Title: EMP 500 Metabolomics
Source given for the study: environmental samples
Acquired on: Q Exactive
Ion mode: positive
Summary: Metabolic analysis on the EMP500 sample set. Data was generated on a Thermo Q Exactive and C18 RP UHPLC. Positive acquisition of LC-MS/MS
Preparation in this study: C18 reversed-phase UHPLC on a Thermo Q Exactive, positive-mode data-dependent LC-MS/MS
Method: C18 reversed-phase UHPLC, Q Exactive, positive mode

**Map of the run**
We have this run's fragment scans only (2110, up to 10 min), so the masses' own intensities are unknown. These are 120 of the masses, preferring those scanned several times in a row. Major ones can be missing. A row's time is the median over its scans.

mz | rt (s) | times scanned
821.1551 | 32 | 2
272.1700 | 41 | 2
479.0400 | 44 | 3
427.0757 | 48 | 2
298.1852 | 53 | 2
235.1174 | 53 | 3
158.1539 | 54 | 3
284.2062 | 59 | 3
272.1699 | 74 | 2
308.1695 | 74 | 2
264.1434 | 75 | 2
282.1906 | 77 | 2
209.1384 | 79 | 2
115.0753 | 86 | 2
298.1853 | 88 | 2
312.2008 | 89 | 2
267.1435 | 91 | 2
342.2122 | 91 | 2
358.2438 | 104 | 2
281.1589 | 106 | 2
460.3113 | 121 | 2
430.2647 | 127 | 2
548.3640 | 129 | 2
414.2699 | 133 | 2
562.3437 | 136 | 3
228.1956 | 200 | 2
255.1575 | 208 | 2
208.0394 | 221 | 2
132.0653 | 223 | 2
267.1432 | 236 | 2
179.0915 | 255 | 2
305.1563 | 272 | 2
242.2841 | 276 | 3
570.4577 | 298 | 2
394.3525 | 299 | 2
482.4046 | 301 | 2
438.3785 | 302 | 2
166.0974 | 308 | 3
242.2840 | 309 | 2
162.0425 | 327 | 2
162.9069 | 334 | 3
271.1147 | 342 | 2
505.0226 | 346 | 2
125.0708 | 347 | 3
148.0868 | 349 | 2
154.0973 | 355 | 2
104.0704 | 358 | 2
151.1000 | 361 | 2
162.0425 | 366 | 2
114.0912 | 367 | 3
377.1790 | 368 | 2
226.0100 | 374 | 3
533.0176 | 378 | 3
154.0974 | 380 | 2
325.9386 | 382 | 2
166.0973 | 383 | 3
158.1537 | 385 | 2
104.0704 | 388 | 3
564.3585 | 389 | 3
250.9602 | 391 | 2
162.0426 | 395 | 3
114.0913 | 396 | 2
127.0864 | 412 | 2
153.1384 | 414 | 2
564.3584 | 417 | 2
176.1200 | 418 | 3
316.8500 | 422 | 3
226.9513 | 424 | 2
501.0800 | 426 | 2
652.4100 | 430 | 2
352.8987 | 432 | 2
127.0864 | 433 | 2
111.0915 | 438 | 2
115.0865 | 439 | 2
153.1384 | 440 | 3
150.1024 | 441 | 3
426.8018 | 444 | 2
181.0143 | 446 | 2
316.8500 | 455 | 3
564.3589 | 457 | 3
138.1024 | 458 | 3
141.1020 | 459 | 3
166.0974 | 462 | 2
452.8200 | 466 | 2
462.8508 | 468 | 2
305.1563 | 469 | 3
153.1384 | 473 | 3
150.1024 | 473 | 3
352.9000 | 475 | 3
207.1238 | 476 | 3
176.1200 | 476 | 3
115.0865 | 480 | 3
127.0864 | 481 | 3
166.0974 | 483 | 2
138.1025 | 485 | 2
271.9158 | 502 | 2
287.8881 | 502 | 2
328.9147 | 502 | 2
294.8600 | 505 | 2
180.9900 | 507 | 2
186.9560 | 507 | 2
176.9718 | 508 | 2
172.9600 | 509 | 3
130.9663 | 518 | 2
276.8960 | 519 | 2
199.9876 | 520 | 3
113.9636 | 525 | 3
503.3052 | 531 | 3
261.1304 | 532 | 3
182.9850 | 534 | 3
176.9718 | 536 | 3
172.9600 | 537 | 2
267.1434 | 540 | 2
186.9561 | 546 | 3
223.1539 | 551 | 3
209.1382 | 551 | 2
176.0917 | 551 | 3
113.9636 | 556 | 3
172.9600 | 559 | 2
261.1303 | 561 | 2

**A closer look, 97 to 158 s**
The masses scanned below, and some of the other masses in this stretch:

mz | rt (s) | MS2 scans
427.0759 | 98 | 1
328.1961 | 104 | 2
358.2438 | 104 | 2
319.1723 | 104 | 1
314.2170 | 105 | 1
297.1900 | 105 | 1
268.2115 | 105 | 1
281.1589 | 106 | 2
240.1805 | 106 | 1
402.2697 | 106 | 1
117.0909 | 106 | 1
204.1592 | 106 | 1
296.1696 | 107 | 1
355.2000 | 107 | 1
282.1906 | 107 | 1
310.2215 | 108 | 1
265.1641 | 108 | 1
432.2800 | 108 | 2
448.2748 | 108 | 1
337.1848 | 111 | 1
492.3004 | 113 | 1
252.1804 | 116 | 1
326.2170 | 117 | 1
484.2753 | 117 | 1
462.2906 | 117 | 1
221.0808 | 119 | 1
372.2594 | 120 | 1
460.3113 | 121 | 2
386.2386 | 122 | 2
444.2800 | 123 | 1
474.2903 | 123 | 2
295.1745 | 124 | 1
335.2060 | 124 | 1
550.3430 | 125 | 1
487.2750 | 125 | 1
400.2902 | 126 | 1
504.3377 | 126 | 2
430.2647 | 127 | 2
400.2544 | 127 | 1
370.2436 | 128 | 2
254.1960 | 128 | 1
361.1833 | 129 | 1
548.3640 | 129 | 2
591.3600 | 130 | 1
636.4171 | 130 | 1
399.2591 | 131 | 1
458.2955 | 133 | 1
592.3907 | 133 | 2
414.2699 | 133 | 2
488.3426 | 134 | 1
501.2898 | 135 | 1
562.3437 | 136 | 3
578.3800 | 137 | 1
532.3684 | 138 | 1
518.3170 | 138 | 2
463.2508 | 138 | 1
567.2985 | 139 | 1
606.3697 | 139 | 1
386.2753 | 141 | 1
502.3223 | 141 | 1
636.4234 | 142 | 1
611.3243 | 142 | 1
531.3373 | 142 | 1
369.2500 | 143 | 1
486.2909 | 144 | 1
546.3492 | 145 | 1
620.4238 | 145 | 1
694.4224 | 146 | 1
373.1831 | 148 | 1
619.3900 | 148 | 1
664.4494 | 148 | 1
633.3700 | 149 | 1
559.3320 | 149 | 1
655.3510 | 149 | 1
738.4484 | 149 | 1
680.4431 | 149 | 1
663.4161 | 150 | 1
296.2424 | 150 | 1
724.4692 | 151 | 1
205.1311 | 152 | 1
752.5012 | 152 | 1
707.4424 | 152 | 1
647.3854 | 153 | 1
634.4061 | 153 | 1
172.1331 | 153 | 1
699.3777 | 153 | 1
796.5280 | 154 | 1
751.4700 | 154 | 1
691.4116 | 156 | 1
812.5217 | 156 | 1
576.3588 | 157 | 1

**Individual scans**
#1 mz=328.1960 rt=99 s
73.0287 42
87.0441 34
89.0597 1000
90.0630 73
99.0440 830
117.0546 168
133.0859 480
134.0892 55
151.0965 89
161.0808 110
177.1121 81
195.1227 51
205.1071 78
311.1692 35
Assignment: [M+NH4]+ of C13H26O8; best candidate, uncertain: O=C(O)CCOCCOCCOCCOCCOCCO. Confidence 0.56.
Peak formulas, by exact mass:
- 195.1227: C8H19O5+ (loss of C5H11NO3)
- 177.1121: C8H17O4+ (loss of C5H13NO4)
- 161.0808: C7H13O4+
- 151.0965: C6H15O4+ (loss of C7H15NO4)
- 117.0546: C5H9O3+
- 99.0440: C5H7O2+
- 89.0597: C4H9O2+
- 73.0287: C3H5O2+
Structure candidates for C13H26O8 [M+NH4]+, most likely first:
- O=C(O)CCOCCOCCOCCOCCOCCO, p=0.56
- not listed, p=0.44

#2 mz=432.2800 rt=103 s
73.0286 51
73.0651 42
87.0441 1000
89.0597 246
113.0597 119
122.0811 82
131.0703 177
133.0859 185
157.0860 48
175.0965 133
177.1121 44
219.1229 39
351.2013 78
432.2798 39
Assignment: [M+NH4]+ of C18H38O10, probably Nonaethylene glycol, OCCOCCOCCOCCOCCOCCOCCOCCOCCO. Confidence 0.78. Class: Organooxygen compounds.
Peak formulas, by exact mass:
- 432.2798: C18H42NO10+ (precursor)
- 351.2013: C16H31O8+
- 177.1121: C8H17O4+ (*CCOCCOCCOCCO)
- 175.0965: C8H15O4+
- 157.0860: C8H13O3+
- 131.0703: C6H11O3+
- 113.0597: C6H9O2+
- 89.0597: C4H9O2+ (*CCOCCO)
- 87.0441: C4H7O2+
- 73.0651: C4H9O+
- 73.0286: C3H5O2+
Structure candidates for C18H38O10 [M+NH4]+, most likely first:
- Nonaethylene glycol, OCCOCCOCCOCCOCCOCCOCCOCCOCCO, p=0.78
- not listed, p=0.22

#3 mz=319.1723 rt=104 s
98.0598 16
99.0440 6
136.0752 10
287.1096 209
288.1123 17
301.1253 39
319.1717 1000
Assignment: Ion formula C13H28NaO7+; adduct and structure open. This ion alone may not settle the call.

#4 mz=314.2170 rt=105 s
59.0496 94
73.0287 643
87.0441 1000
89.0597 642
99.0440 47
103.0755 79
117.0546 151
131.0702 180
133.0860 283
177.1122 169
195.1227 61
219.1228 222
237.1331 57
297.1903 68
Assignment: Ion formula probably C13H32NO7+. This ion alone may not settle the call. Confidence 0.77.
Peak formulas, by exact mass:
- 297.1903: C13H29O7+ (loss of NH3)
- 237.1331: C10H21O6+
- 219.1228: C10H19O5+
- 195.1227: C8H19O5+ (loss of C5H13NO2)
- 131.0702: C6H11O3+
- 117.0546: C5H9O3+
- 103.0755: C5H11O2+
- 99.0440: C5H7O2+
- 89.0597: C4H9O2+
- 87.0441: C4H7O2+
- 73.0287: C3H5O2+
- 59.0496: C3H7O+

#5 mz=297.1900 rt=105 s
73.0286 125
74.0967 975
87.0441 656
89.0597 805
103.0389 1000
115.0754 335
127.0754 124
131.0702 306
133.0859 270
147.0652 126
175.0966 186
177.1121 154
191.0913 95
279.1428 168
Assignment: C13H29O7+; most likely C13H28O7 as [M+H]+. No structure assigned. Confidence 0.77.
Peak formulas, by exact mass:
- 177.1121: C8H17O4+ (loss of C5H12O3)
- 147.0652: C6H11O4+
- 131.0702: C6H11O3+
- 127.0754: C7H11O2+
- 115.0754: C6H11O2+
- 103.0389: C4H7O3+
- 89.0597: C4H9O2+
- 87.0441: C4H7O2+
- 73.0286: C3H5O2+

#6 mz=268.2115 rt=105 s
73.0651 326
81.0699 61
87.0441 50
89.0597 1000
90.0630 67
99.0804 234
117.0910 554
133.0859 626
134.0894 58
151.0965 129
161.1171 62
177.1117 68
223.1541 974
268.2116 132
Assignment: C12H30NO5+; most likely C12H26O5 as [M+NH4]+. No structure assigned. Confidence 0.94. Class: Organooxygen compounds.
Peak formulas, by exact mass:
- 268.2116: C12H30NO5+ (precursor)
- 223.1541: C10H23O5+ (loss of C2H7N)
- 151.0965: C6H15O4+ (loss of C6H15NO)
- 117.0910: C6H13O2+
- 99.0804: C6H11O+
- 89.0597: C4H9O2+
- 87.0441: C4H7O2+
- 81.0699: C6H9+
- 73.0651: C4H9O+
Structure candidates for C12H26O5 [M+NH4]+, most likely first:
- 3,6,9,12,15-Pentaoxaheptadecane, CCOCCOCCOCCOCCOCC, p=0.38
- not listed, p=0.62

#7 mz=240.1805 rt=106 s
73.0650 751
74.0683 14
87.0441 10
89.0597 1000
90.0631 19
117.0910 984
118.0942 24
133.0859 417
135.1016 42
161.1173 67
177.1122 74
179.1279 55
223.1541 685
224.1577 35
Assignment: [M+NH4]+ of C10H22O5, probably 3,6,9,12-Tetraoxatetradecan-1-ol, CCOCCOCCOCCOCCO. Confidence 0.75. Class: Organooxygen compounds.
Peak formulas, by exact mass:
- 223.1541: C10H23O5+ (loss of NH3)
- 179.1279: C8H19O4+ (loss of C2H7NO)
- 177.1122: C8H17O4+
- 161.1173: C8H17O3+ (*CCOCCOCCOCC)
- 135.1016: C6H15O3+ (loss of C4H11NO2)
- 117.0910: C6H13O2+ (*CCOCCOCC)
- 89.0597: C4H9O2+
- 73.0650: C4H9O+ (*CCOCC)
Structure candidates for C10H22O5 [M+NH4]+, most likely first:
- 3,6,9,12-Tetraoxatetradecan-1-ol, CCOCCOCCOCCOCCO, p=0.75
- not listed, p=0.25

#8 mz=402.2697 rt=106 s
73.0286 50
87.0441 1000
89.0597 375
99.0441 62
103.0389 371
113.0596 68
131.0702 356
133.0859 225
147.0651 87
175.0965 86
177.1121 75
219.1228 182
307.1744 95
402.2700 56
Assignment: C17H40NO9+; most likely C17H36O9 as [M+NH4]+. No structure assigned. Confidence 0.81. Class: Organooxygen compounds.
Peak formulas, by exact mass:
- 402.2700: C17H40NO9+ (precursor)
- 307.1744: C14H27O7+
- 219.1228: C10H19O5+
- 177.1121: C8H17O4+
- 175.0965: C8H15O4+
- 147.0651: C6H11O4+
- 131.0702: C6H11O3+
- 113.0596: C6H9O2+
- 103.0389: C4H7O3+
- 99.0441: C5H7O2+
- 89.0597: C4H9O2+
- 87.0441: C4H7O2+
- 73.0286: C3H5O2+
Structure candidates for C17H36O9 [M+NH4]+, most likely first:
- COCCOCCOCCOCCOCCOCCOCCOCCO, p=0.28
- not listed, p=0.72

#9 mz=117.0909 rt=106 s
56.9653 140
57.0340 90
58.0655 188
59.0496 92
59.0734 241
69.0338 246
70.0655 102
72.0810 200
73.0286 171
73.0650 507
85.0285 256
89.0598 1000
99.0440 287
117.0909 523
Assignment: Precursor loses C2H4 to 89.0598. Fragments with one fitting formula: 89.0598 C4H9O2+, 73.0650 C4H9O+, 73.0286 C3H5O2+, 72.0810 C4H10N+, 70.0655 C4H8N+, 59.0496 C3H7O+, 58.0655 C3H8N+, 57.0340 C3H5O+.

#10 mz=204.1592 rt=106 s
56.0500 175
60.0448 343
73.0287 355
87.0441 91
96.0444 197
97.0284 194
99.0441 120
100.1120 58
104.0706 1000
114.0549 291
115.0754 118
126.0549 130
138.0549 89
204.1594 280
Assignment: C10H22NO3+; most likely C10H21NO3 as [M+H]+. No structure assigned. Confidence 0.72.
Peak formulas, by exact mass:
- 204.1594: C10H22NO3+ (precursor)
- 115.0754: C6H11O2+ (loss of C4H11NO)
- 104.0706: C4H10NO2+ (loss of C6H12O)
- 100.1120: C6H14N+ (loss of C4H8O3)
- 99.0441: C5H7O2+
- 97.0284: C5H5O2+
- 96.0444: C5H6NO+
- 87.0441: C4H7O2+ (loss of C6H15NO)
- 73.0287: C3H5O2+ (loss of C7H17NO)
- 60.0448: C2H6NO+ (loss of C8H16O2)
- 56.0500: C3H6N+ (loss of C7H16O3)

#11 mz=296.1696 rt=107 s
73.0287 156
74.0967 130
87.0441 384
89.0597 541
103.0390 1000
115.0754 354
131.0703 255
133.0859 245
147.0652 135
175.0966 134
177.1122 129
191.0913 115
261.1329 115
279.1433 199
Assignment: Ion formula C12H26NO7+; adduct and structure open. Confidence 0.98.
Peak formulas, by exact mass:
- 279.1433: C12H23O7+ (loss of NH3)
- 261.1329: C12H21O6+ (loss of H2O + NH3)
- 191.0913: C8H15O5+ (loss of C4H11NO2)
- 177.1122: C8H17O4+ (loss of C4H9NO3)
- 175.0966: C8H15O4+ (loss of C4H11NO3)
- 147.0652: C6H11O4+ (loss of C6H15NO3)
- 131.0703: C6H11O3+ (loss of C6H15NO4)
- 115.0754: C6H11O2+ (loss of C6H15NO5)
- 103.0390: C4H7O3+ (loss of C8H19NO4)
- 89.0597: C4H9O2+
- 87.0441: C4H7O2+
- 73.0287: C3H5O2+

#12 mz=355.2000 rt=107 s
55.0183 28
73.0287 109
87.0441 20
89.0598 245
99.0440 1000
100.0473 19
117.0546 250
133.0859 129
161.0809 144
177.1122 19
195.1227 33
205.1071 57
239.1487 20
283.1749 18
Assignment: Fragments with one fitting formula: 161.0809 C7H13O4+, 117.0546 C5H9O3+, 99.0440 C5H7O2+, 89.0598 C4H9O2+, 73.0287 C3H5O2+.

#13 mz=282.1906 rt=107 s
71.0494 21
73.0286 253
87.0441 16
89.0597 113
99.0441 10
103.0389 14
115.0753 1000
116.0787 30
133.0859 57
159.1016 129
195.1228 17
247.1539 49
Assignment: C12H28NO6+; most likely C12H24O6 as [M+NH4]+. No structure assigned. Confidence 0.98.
Peak formulas, by exact mass:
- 247.1539: C12H23O5+ (loss of H2O + NH3)
- 115.0753: C6H11O2+
- 89.0597: C4H9O2+ (loss of C8H19NO4)
- 73.0286: C3H5O2+
Structure candidates for C12H24O6 [M+NH4]+, most likely first:
- 2-[2-[2-(2-hydroxyethoxy)ethoxy]ethoxy]ethyl butanoate, CCCC(=O)OCCOCCOCCOCCO, p=0.26
- CC(=O)CCOCCOCCOCCOCCO, p=0.13
- CC(C)C(=O)OCCOCCOCCOCCO, p=0.13
- not listed, p=0.48

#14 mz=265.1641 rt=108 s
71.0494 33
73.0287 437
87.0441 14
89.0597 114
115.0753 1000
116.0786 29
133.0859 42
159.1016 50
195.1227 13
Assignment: Comes out with scan 13, and the two masses fit one molecule, C12H24O6, as [M+NH4]+ there and [M+H]+ here. So this ion is probably C12H25O6+.
Peak formulas, by exact mass:
- 159.1016: C8H15O3+ (loss of C4H10O3)
- 115.0753: C6H11O2+ (loss of C6H14O4)
- 89.0597: C4H9O2+ (loss of C8H16O4)
- 73.0287: C3H5O2+ (loss of C9H20O4)

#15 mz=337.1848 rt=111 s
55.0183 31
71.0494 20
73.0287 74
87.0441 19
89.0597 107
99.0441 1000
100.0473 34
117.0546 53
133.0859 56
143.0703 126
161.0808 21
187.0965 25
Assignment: C15H29O8+; most likely C15H28O8 as [M+H]+. No structure assigned. Confidence 0.93.
Peak formulas, by exact mass:
- 143.0703: C7H11O3+ (loss of C8H18O5)
- 117.0546: C5H9O3+
- 99.0441: C5H7O2+
- 89.0597: C4H9O2+
- 73.0287: C3H5O2+
Structure candidates for C15H28O8 [M+H]+, most likely first:
- C=CC(=O)OCCOCCOCCOCCOCCOCCO, p=0.37
- not listed, p=0.63

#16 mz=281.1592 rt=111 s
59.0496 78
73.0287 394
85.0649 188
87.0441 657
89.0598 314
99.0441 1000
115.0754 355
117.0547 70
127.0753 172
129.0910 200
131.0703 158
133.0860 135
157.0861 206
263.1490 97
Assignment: C12H25O7+; most likely C12H24O7 as [M+H]+. No structure assigned. Confidence 0.94.
Peak formulas, by exact mass:
- 263.1490: C12H23O6+ (loss of H2O)
- 131.0703: C6H11O3+ (loss of C6H14O4)
- 129.0910: C7H13O2+ (loss of C5H12O5)
- 127.0753: C7H11O2+
- 117.0547: C5H9O3+ (loss of C7H16O4)
- 115.0754: C6H11O2+ (loss of C6H14O5)
- 99.0441: C5H7O2+
- 89.0598: C4H9O2+ (loss of C8H16O5)
- 87.0441: C4H7O2+ (loss of C8H18O5)
- 85.0649: C5H9O+ (loss of C7H16O6)
- 73.0287: C3H5O2+
- 59.0496: C3H7O+

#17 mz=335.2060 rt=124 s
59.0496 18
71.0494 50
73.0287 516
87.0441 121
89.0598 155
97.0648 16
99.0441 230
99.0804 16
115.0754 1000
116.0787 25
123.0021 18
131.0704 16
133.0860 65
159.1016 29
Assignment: C16H31O7+; most likely C16H30O7 as [M+H]+. No structure assigned. Confidence 0.75.
Peak formulas, by exact mass:
- 115.0754: C6H11O2+
- 99.0441: C5H7O2+
- 89.0598: C4H9O2+
- 87.0441: C4H7O2+
- 73.0287: C3H5O2+
- 71.0494: C4H7O+

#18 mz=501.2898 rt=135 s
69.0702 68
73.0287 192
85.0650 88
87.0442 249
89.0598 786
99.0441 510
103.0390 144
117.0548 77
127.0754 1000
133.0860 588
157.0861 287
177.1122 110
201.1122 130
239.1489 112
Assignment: C22H45O12+; most likely C22H44O12 as [M+H]+. No structure assigned. Confidence 0.84.
Peak formulas, by exact mass:
- 239.1489: C10H23O6+
- 201.1122: C10H17O4+
- 177.1122: C8H17O4+
- 157.0861: C8H13O3+
- 127.0754: C7H11O2+
- 117.0548: C5H9O3+
- 103.0390: C4H7O3+
- 99.0441: C5H7O2+
- 89.0598: C4H9O2+
- 87.0442: C4H7O2+
- 85.0650: C5H9O+
- 73.0287: C3H5O2+
- 69.0702: C5H9+

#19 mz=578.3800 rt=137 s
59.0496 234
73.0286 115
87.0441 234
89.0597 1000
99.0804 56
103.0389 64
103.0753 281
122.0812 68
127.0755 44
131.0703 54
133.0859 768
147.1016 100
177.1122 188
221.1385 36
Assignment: Tentative formulas, best first: C31H52N3O7+, score 0.62; C29H57NO8P+, score 0.26. Assuming C31H52N3O7+: peaks explained: 147.1016 C7H15O3+, 131.0703 C6H11O3+, 127.0755 C7H11O2+, 122.0812 C4H12NO3+, 103.0753 C5H11O2+, 103.0389 C4H7O3+, 99.0804 C6H11O+, 87.0441 C4H7O2+, 73.0286 C3H5O2+, 59.0496 C3H7O+.

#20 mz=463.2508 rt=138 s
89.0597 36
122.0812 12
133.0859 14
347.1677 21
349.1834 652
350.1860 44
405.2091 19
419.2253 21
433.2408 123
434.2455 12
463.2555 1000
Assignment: Precursor loses CH2O to 433.2408. Fragments with one fitting formula: 89.0597 C4H9O2+.

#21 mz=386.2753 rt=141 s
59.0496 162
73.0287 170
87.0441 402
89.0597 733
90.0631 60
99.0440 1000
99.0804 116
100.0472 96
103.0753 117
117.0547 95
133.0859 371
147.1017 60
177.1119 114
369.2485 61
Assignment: C17H40NO8+; most likely C17H36O8 as [M+NH4]+. No structure assigned. Confidence 0.89. Class: Organooxygen compounds. This scan alone may not settle the call.
Peak formulas, by exact mass:
- 369.2485: C17H37O8+ (loss of NH3)
- 177.1119: C8H17O4+
- 147.1017: C7H15O3+
- 117.0547: C5H9O3+
- 103.0753: C5H11O2+
- 99.0804: C6H11O+
- 99.0440: C5H7O2+
- 89.0597: C4H9O2+
- 87.0441: C4H7O2+
- 73.0287: C3H5O2+
- 59.0496: C3H7O+

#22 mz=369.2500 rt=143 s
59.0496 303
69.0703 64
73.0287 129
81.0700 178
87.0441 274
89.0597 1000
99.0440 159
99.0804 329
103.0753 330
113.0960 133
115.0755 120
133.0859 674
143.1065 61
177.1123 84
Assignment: Appears at about the same time as scan 21, and the two masses fit one molecule, C17H36O8, as [M+NH4]+ there and [M+H]+ here. Going by this scan only: Tentative formulas, best first: C18H33N4O4+, score 0.23. Fragments with one fitting formula: 143.1065 C8H15O2+, 115.0755 C6H11O2+, 113.0960 C7H13O+, 103.0753 C5H11O2+, 99.0804 C6H11O+, 99.0440 C5H7O2+, 89.0597 C4H9O2+, 87.0441 C4H7O2+, 81.0700 C6H9+, 73.0287 C3H5O2+, 69.0703 C5H9+, 59.0496 C3H7O+.

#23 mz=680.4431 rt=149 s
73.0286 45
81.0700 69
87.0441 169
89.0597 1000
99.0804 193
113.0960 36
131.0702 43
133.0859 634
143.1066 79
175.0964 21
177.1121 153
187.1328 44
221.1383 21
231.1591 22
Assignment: Tentatively OCCOCCOCCOCCOCCOCCOCCCCOCCOCCOCCOCCOCCOCCOCCO or a related isomer (C30H62O15, [M+NH4]+). Confidence 0.52. Class: Organooxygen compounds.
Peak formulas, by exact mass:
- 187.1328: C10H19O3+
- 177.1121: C8H17O4+
- 143.1066: C8H15O2+
- 131.0702: C6H11O3+
- 99.0804: C6H11O+
- 89.0597: C4H9O2+
- 87.0441: C4H7O2+
- 81.0700: C6H9+
- 73.0286: C3H5O2+

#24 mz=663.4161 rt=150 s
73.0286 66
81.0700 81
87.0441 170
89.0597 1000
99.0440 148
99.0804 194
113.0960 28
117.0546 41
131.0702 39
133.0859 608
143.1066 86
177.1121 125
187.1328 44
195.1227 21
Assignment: Appears at about the same time as scan 23, and together they fit one molecule, C30H62O15, as [M+NH4]+ there and [M+H]+ here. Without that clue: Ion formula probably C32H55N8O7+. This scan alone may not settle the call. Confidence 0.76.
Peak formulas, by exact mass:
- 187.1328: C10H19O3+
- 143.1066: C8H15O2+
- 117.0546: C5H9O3+
- 99.0804: C6H11O+
- 99.0440: C5H7O2+
- 87.0441: C4H7O2+
- 81.0700: C6H9+
- 73.0286: C3H5O2+

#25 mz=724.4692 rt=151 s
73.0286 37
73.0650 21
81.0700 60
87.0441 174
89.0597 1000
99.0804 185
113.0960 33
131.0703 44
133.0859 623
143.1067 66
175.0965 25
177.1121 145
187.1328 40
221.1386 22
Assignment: Ion formula probably C32H70NO16+. Confidence 0.59.
Peak formulas, by exact mass:
- 187.1328: C10H19O3+
- 177.1121: C8H17O4+
- 143.1067: C8H15O2+
- 131.0703: C6H11O3+
- 99.0804: C6H11O+
- 89.0597: C4H9O2+
- 87.0441: C4H7O2+
- 81.0700: C6H9+
Structure candidates for C32H66O16 [M+NH4]+, most likely first:
- OCCOCCOCCOCCOCCOCCOCCOCCCCOCCOCCOCCOCCOCCOCCOCCO (in silico), p=0.11
- CCOCCOCCOCCOCCOCCOCCOCCOCCOCCOCCOCCOCCOCCOCCOCCO, p=0.04
- not listed, p=0.85

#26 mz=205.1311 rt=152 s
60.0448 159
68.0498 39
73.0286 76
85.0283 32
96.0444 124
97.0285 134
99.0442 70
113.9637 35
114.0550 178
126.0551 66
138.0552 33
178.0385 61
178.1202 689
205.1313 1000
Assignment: Ion formula C10H18N2NaO+; adduct and structure open. This scan alone may not settle the call. Confidence 0.93.
Peak formulas, by exact mass:
- 205.1313: C10H18N2NaO+ (precursor)
- 178.1202: C9H17NNaO+ (loss of HCN)
- 96.0444: C5H6NO+ (loss of C5H12NNa)
- 68.0498: C4H6N+ (loss of C6H12NNaO)
- 60.0448: C2H6NO+ (loss of C8H12NNa)

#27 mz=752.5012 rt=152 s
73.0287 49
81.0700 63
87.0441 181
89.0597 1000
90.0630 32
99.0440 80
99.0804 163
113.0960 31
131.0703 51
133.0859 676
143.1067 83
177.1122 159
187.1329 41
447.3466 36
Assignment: Ion formula probably C34H74NO16+. Confidence 0.61.
Peak formulas, by exact mass:
- 187.1329: C10H19O3+
- 177.1122: C8H17O4+
- 143.1067: C8H15O2+
- 131.0703: C6H11O3+
- 99.0804: C6H11O+
- 99.0440: C5H7O2+
- 89.0597: C4H9O2+
- 87.0441: C4H7O2+
- 81.0700: C6H9+
- 73.0287: C3H5O2+
Structure candidates for C34H70O16 [M+NH4]+, most likely first:
- CCCCOCCOCCOCCOCCOCCOCCOCCOCCOCCOCCOCCOCCOCCOCCOCCO, p=0.05
- OCCOCCOCCOCCOCCOCCOCCOCCCCCCOCCOCCOCCOCCOCCOCCOCCO (in silico), p=0.05
- not listed, p=0.90

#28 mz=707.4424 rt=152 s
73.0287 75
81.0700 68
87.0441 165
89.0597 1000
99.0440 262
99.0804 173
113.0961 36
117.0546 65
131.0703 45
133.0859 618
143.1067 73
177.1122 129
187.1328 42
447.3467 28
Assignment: Ion formula probably C32H67O16+. Confidence 0.57.
Peak formulas, by exact mass:
- 187.1328: C10H19O3+
- 177.1122: C8H17O4+
- 143.1067: C8H15O2+
- 131.0703: C6H11O3+
- 117.0546: C5H9O3+
- 99.0804: C6H11O+
- 99.0440: C5H7O2+
- 89.0597: C4H9O2+
- 87.0441: C4H7O2+
- 81.0700: C6H9+
- 73.0287: C3H5O2+
Structure candidates for C32H66O16 [M+H]+, most likely first:
- CCC(CO)(COCCOCCOCCOCCOCCOCCO)COCCOCCOCCOCCOCCOCCOCCO (in silico), p=0.15
- not listed, p=0.85

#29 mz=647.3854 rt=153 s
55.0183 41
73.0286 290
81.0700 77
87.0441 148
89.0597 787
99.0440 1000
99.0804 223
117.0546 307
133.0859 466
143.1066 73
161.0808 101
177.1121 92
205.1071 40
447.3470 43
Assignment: Tentative formulas, best first: C29H59O15+, score 0.39; C30H55N4O11+, score 0.09. Fragments with one fitting formula: 161.0808 C7H13O4+, 143.1066 C8H15O2+, 117.0546 C5H9O3+, 99.0804 C6H11O+, 99.0440 C5H7O2+, 89.0597 C4H9O2+, 87.0441 C4H7O2+, 81.0700 C6H9+, 73.0286 C3H5O2+.

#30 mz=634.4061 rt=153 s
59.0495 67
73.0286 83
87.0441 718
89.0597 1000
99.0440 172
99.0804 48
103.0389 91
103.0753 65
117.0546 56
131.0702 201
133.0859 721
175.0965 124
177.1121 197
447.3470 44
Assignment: Tentative formulas, best first: C32H61NO9P+, score 0.25. Fragments with one fitting formula: 131.0702 C6H11O3+, 117.0546 C5H9O3+, 103.0753 C5H11O2+, 103.0389 C4H7O3+, 99.0440 C5H7O2+, 89.0597 C4H9O2+, 87.0441 C4H7O2+, 73.0286 C3H5O2+, 59.0495 C3H7O+.

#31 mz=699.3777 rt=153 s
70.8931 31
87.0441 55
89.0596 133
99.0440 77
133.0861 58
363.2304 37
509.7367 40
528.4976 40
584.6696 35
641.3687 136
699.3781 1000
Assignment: C30H60NaO16+; most likely C30H60O16 as [M+Na]+. No structure assigned. This ion alone may not settle the call. Confidence 0.71.
Peak formulas, by exact mass:
- 699.3781: C30H60NaO16+ (precursor)
- 99.0440: C5H7O2+
- 89.0596: C4H9O2+
- 87.0441: C4H7O2+

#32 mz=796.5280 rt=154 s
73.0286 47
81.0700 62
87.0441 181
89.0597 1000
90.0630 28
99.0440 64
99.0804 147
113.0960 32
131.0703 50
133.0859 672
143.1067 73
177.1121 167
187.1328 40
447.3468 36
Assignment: Ion formula probably C36H78NO17+. Confidence 0.59.
Peak formulas, by exact mass:
- 187.1328: C10H19O3+
- 177.1121: C8H17O4+
- 143.1067: C8H15O2+
- 131.0703: C6H11O3+
- 99.0804: C6H11O+
- 99.0440: C5H7O2+
- 89.0597: C4H9O2+
- 87.0441: C4H7O2+
- 81.0700: C6H9+
- 73.0286: C3H5O2+

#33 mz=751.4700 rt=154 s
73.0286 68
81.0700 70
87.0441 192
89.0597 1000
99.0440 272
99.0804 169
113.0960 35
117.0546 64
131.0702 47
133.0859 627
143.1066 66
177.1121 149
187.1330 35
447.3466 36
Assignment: Fragments with one fitting formula: 143.1066 C8H15O2+, 117.0546 C5H9O3+, 99.0804 C6H11O+, 99.0440 C5H7O2+, 89.0597 C4H9O2+, 87.0441 C4H7O2+, 81.0700 C6H9+, 73.0286 C3H5O2+.

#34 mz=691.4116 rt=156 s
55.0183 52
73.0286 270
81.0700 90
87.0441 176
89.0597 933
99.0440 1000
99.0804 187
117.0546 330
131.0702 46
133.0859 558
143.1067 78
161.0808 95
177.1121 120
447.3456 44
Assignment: Ion formula probably C31H63O16+. This ion alone may not settle the call. Confidence 0.72.
Peak formulas, by exact mass:
- 447.3456: C28H47O4+
- 177.1121: C8H17O4+
- 161.0808: C7H13O4+
- 143.1067: C8H15O2+
- 131.0702: C6H11O3+
- 117.0546: C5H9O3+
- 99.0804: C6H11O+
- 99.0440: C5H7O2+
- 89.0597: C4H9O2+
- 87.0441: C4H7O2+
- 81.0700: C6H9+
- 73.0286: C3H5O2+
- 55.0183: C3H3O+

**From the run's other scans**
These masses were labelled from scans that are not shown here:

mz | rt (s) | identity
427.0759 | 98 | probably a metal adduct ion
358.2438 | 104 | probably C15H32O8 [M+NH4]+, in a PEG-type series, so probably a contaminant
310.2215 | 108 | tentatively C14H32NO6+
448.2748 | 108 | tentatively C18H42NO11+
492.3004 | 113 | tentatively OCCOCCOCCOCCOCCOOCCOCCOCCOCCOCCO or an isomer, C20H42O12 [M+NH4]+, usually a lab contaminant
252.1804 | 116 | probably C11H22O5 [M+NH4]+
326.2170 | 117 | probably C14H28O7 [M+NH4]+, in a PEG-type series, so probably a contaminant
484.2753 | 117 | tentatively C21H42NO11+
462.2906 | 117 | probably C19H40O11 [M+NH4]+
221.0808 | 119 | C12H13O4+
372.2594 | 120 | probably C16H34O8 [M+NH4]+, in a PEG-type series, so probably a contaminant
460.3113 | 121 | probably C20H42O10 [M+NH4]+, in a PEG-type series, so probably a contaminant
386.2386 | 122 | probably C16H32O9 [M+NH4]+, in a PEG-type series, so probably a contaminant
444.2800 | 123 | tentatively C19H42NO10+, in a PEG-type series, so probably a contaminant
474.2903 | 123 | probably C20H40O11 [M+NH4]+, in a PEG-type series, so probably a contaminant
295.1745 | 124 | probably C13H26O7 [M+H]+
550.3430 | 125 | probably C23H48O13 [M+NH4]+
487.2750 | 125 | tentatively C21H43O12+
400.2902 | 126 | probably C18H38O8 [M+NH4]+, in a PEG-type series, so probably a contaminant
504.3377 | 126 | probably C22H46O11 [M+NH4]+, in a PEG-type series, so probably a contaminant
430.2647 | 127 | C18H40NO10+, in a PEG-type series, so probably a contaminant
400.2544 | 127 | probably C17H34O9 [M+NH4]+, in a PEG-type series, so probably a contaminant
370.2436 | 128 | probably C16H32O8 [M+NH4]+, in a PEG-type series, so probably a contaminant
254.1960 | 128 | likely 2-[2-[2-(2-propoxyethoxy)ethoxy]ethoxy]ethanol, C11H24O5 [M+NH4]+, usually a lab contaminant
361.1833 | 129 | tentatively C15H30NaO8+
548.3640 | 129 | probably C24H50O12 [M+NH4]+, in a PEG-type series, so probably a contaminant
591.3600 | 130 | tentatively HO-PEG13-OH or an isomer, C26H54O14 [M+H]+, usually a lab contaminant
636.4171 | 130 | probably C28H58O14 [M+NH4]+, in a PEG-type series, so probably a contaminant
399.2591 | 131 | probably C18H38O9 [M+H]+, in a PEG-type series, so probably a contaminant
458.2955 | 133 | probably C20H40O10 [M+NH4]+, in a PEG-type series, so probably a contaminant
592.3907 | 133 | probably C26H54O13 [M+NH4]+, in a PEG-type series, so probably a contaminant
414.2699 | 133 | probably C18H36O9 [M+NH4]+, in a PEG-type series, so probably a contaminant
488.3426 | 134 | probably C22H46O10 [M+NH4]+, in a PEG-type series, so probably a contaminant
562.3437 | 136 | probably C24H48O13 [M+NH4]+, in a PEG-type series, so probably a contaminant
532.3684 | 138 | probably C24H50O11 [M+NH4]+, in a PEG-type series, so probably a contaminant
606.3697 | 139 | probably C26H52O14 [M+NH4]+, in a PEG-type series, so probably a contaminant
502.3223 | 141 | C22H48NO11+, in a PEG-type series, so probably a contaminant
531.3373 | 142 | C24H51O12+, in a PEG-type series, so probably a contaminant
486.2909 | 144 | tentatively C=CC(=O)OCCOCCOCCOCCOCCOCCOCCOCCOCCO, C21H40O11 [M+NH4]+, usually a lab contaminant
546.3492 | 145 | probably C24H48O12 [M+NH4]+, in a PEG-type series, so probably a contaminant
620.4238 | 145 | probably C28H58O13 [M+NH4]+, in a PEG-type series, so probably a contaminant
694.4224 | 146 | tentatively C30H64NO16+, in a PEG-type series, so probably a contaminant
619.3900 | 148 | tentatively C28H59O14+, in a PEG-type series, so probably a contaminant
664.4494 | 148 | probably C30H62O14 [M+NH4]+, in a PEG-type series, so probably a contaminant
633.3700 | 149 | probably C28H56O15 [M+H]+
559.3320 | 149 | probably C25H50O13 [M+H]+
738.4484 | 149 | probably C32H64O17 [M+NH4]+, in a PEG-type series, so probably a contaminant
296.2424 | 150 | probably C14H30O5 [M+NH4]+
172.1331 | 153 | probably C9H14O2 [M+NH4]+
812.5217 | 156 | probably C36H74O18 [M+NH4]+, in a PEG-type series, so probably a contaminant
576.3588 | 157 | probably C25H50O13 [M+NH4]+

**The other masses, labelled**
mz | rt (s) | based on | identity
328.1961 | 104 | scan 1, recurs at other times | tentatively O=C(O)CCOCCOCCOCCOCCOCCO, C13H26O8 [M+NH4]+, usually a lab contaminant (perhaps background, or a peak's tail)
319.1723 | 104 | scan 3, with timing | probably [M+Na]+ of the molecule that gives 297.1900 (C13H28O7)
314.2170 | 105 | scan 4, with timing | probably [M+NH4]+ of the molecule that gives 297.1900 (C13H28O7)
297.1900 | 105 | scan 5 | probably C13H28O7 [M+H]+
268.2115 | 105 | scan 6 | probably C12H26O5 [M+NH4]+
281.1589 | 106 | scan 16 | probably C12H24O7 [M+H]+, in a PEG-type series, so probably a contaminant
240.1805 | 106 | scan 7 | likely 3,6,9,12-Tetraoxatetradecan-1-ol, C10H22O5 [M+NH4]+, usually a lab contaminant
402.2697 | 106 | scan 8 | probably C17H36O9 [M+NH4]+, in a PEG-type series, so probably a contaminant
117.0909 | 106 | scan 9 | unknown
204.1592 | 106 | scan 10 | probably C10H21NO3 [M+H]+
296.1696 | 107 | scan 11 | C12H26NO7+, in a PEG-type series, so probably a contaminant
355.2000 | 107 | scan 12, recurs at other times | unknown (perhaps background, or a peak's tail)
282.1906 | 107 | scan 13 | probably C12H24O6 [M+NH4]+, in a PEG-type series, so probably a contaminant
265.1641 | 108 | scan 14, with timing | probably [M+H]+ of the molecule that gives 282.1906 (C12H24O6), in a PEG-type series, so probably a contaminant
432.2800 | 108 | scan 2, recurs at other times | likely Nonaethylene glycol, C18H38O10 [M+NH4]+, usually a lab contaminant (perhaps background, or a peak's tail)
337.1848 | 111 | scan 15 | probably C15H28O8 [M+H]+
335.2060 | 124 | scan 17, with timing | probably [M+H-H2O]+ of the molecule that gives 370.2436 (C16H32O8), in a PEG-type series, so probably a contaminant
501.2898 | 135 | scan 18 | probably C22H44O12 [M+H]+, in a PEG-type series, so probably a contaminant
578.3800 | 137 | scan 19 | unknown
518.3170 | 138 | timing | probably [M+NH4]+ of the molecule that gives 501.2898 (C22H44O12), in a PEG-type series, so probably a contaminant
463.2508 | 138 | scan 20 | unknown
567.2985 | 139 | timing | probably [M+Na]+ of the molecule that gives 562.3437 (C24H48O13), in a PEG-type series, so probably a contaminant
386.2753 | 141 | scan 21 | probably C17H36O8 [M+NH4]+
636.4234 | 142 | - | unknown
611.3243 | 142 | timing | probably [M+Na]+ of the molecule that gives 606.3697 (C26H52O14), in a PEG-type series, so probably a contaminant
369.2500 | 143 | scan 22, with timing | probably [M+H]+ of the molecule that gives 386.2753 (C17H36O8)
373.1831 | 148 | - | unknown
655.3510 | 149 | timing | probably [M+Na]+ of the molecule that gives 633.3700 (C28H56O15)
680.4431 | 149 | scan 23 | tentatively OCCOCCOCCOCCOCCOCCOCCCCOCCOCCOCCOCCOCCOCCOCCO or an isomer, C30H62O15 [M+NH4]+, usually a lab contaminant
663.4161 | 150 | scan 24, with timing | tentatively C32H55N8O7+, though it may just be [M+H]+ of the molecule that gives 680.4431 (C30H62O15), usually a lab contaminant
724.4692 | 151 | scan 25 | tentatively C32H70NO16+, in a PEG-type series, so probably a contaminant
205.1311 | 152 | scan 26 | probably C10H18N2NaO+
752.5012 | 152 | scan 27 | tentatively C34H74NO16+
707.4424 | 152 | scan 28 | tentatively C32H67O16+, in a PEG-type series, so probably a contaminant
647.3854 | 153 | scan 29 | unknown
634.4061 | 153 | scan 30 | unknown
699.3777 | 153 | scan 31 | probably C30H60O16 [M+Na]+
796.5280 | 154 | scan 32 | tentatively C36H78NO17+
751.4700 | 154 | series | likely a PEG-type polymer or detergent, one of a series with steps of C2H4O
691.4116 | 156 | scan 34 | tentatively C31H63O16+

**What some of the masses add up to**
- At 105 s, 3 masses probably come from one molecule, C13H28O7: 297.1900 [M+H]+, 319.1723 [M+Na]+ and 314.2170 [M+NH4]+.
- At 107 s, 2 masses probably come from one molecule, C12H24O6, in a PEG-type series, so probably a contaminant: 282.1906 [M+NH4]+ and 265.1641 [M+H]+.
- At 128 s, 2 masses probably come from one molecule, C16H32O8, in a PEG-type series, so probably a contaminant: 370.2436 [M+NH4]+ and 335.2060 [M+H-H2O]+.
- At 135 s, 2 masses probably come from one molecule, C22H44O12, in a PEG-type series, so probably a contaminant: 501.2898 [M+H]+ and 518.3170 [M+NH4]+.
- At 136 s, 2 masses probably come from one molecule, C24H48O13, in a PEG-type series, so probably a contaminant: 562.3437 [M+NH4]+ and 567.2985 [M+Na]+.
- At 139 s, 2 masses probably come from one molecule, C26H52O14, in a PEG-type series, so probably a contaminant: 606.3697 [M+NH4]+ and 611.3243 [M+Na]+.
- At 141 s, 2 masses probably come from one molecule, C17H36O8: 386.2753 [M+NH4]+ and 369.2500 [M+H]+.
- At 149 s, 2 masses probably come from one molecule, C28H56O15: 633.3700 [M+H]+ and 655.3510 [M+Na]+.